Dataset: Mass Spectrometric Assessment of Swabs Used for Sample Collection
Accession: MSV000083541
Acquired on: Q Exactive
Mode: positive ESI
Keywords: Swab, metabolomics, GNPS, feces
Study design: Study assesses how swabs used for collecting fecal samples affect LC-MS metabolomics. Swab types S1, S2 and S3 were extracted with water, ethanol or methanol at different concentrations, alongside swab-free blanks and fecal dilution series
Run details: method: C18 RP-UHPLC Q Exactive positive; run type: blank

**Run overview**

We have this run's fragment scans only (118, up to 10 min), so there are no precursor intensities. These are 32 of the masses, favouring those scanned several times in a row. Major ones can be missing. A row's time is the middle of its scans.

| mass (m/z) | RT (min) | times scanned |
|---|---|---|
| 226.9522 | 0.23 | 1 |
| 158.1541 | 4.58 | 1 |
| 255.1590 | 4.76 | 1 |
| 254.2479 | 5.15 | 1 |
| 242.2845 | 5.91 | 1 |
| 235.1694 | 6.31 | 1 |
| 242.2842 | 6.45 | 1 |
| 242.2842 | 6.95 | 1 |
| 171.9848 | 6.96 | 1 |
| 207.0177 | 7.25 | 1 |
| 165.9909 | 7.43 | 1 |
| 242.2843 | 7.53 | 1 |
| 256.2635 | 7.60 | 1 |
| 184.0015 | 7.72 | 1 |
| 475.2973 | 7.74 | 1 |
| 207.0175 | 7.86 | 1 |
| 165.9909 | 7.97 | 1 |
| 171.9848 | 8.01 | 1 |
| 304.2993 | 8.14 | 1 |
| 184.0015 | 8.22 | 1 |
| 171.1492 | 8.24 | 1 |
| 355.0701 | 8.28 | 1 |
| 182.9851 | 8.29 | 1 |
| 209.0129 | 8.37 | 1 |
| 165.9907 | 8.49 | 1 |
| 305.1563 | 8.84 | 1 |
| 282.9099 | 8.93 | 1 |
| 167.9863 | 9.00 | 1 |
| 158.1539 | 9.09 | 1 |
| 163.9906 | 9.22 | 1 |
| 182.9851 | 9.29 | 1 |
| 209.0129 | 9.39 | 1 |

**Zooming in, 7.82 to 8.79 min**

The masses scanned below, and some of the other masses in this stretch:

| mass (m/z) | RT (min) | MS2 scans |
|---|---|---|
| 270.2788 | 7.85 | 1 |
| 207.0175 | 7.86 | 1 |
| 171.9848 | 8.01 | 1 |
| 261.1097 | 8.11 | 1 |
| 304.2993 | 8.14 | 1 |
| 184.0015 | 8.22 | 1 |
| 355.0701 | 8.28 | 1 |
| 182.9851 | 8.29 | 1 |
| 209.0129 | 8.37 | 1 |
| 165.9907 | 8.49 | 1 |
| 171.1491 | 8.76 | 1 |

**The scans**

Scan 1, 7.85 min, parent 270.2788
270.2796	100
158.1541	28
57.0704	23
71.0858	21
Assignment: Likely formula C17H35NO ([M+H]+, ion C17H36NO+). (p = 0.97).
Peak assignments:
270.2796 = C17H36NO+ (precursor)
158.1541 = C9H20NO+
71.0858 = C5H11+
57.0704 = C4H9+
Structure candidates for C17H35NO [M+H]+, most likely first:
N,N-bis(2-ethylhexyl)formamide, CCCCC(CC)CN(C=O)CC(CC)CCCC 28%
N,N-dioctylformamide, CCCCCCCCN(C=O)CCCCCCCC 6%
N-octylnonanamide, CCCCCCCCNC(=O)CCCCCCCC 4%
none of these 62%

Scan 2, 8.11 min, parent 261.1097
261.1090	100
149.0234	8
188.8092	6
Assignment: Likely formula C13H18O4 ([M+Na]+, ion C13H18NaO4+). This ion alone may not settle the call. (p = 0.91).
Peak assignments:
261.1090 = C13H18NaO4+ (precursor)
149.0234 = C8H5O3+

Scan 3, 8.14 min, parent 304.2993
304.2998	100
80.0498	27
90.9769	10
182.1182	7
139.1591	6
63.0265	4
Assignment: Composition C21H38N+; not identified further. (p = 1.00). Class: Pyridines and derivatives.
Peak assignments:
304.2998 = C21H38N+ (precursor)
80.0498 = C5H6N+

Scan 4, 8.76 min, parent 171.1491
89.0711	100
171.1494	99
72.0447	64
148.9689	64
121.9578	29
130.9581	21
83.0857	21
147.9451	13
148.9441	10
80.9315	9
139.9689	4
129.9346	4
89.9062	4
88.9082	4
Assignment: Likely formula C9H18N2O ([M+H]+, ion C9H19N2O+). (p = 0.92).
Peak assignments:
171.1494 = C9H19N2O+ (precursor)
89.0711 = C3H9N2O+ loss of C6H10
83.0857 = C6H11+ loss of C3H8N2O
72.0447 = C3H6NO+ loss of C6H13N
Structure candidates for C9H18N2O [M+H]+, most likely first:
3-Cyclohexyl-1,1-dimethylurea, CN(C)C(=O)NC1CCCCC1 30%
none of these 70%

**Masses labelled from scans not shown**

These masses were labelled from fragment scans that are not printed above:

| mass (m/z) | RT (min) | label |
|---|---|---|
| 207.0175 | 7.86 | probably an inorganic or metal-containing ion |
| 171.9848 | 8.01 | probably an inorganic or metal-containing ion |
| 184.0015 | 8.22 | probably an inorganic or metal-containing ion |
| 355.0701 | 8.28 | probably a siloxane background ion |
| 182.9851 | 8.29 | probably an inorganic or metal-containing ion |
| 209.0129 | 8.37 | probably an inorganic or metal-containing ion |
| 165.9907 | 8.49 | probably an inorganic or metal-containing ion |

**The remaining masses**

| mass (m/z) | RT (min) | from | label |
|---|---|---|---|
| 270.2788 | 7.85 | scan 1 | probably C17H35NO [M+H]+ |
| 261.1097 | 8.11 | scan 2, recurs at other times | probably C13H18O4 [M+Na]+ (perhaps background, or a peak's tail) |
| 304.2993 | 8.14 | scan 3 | C21H38N+ |
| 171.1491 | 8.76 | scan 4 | probably C9H18N2O [M+H]+ |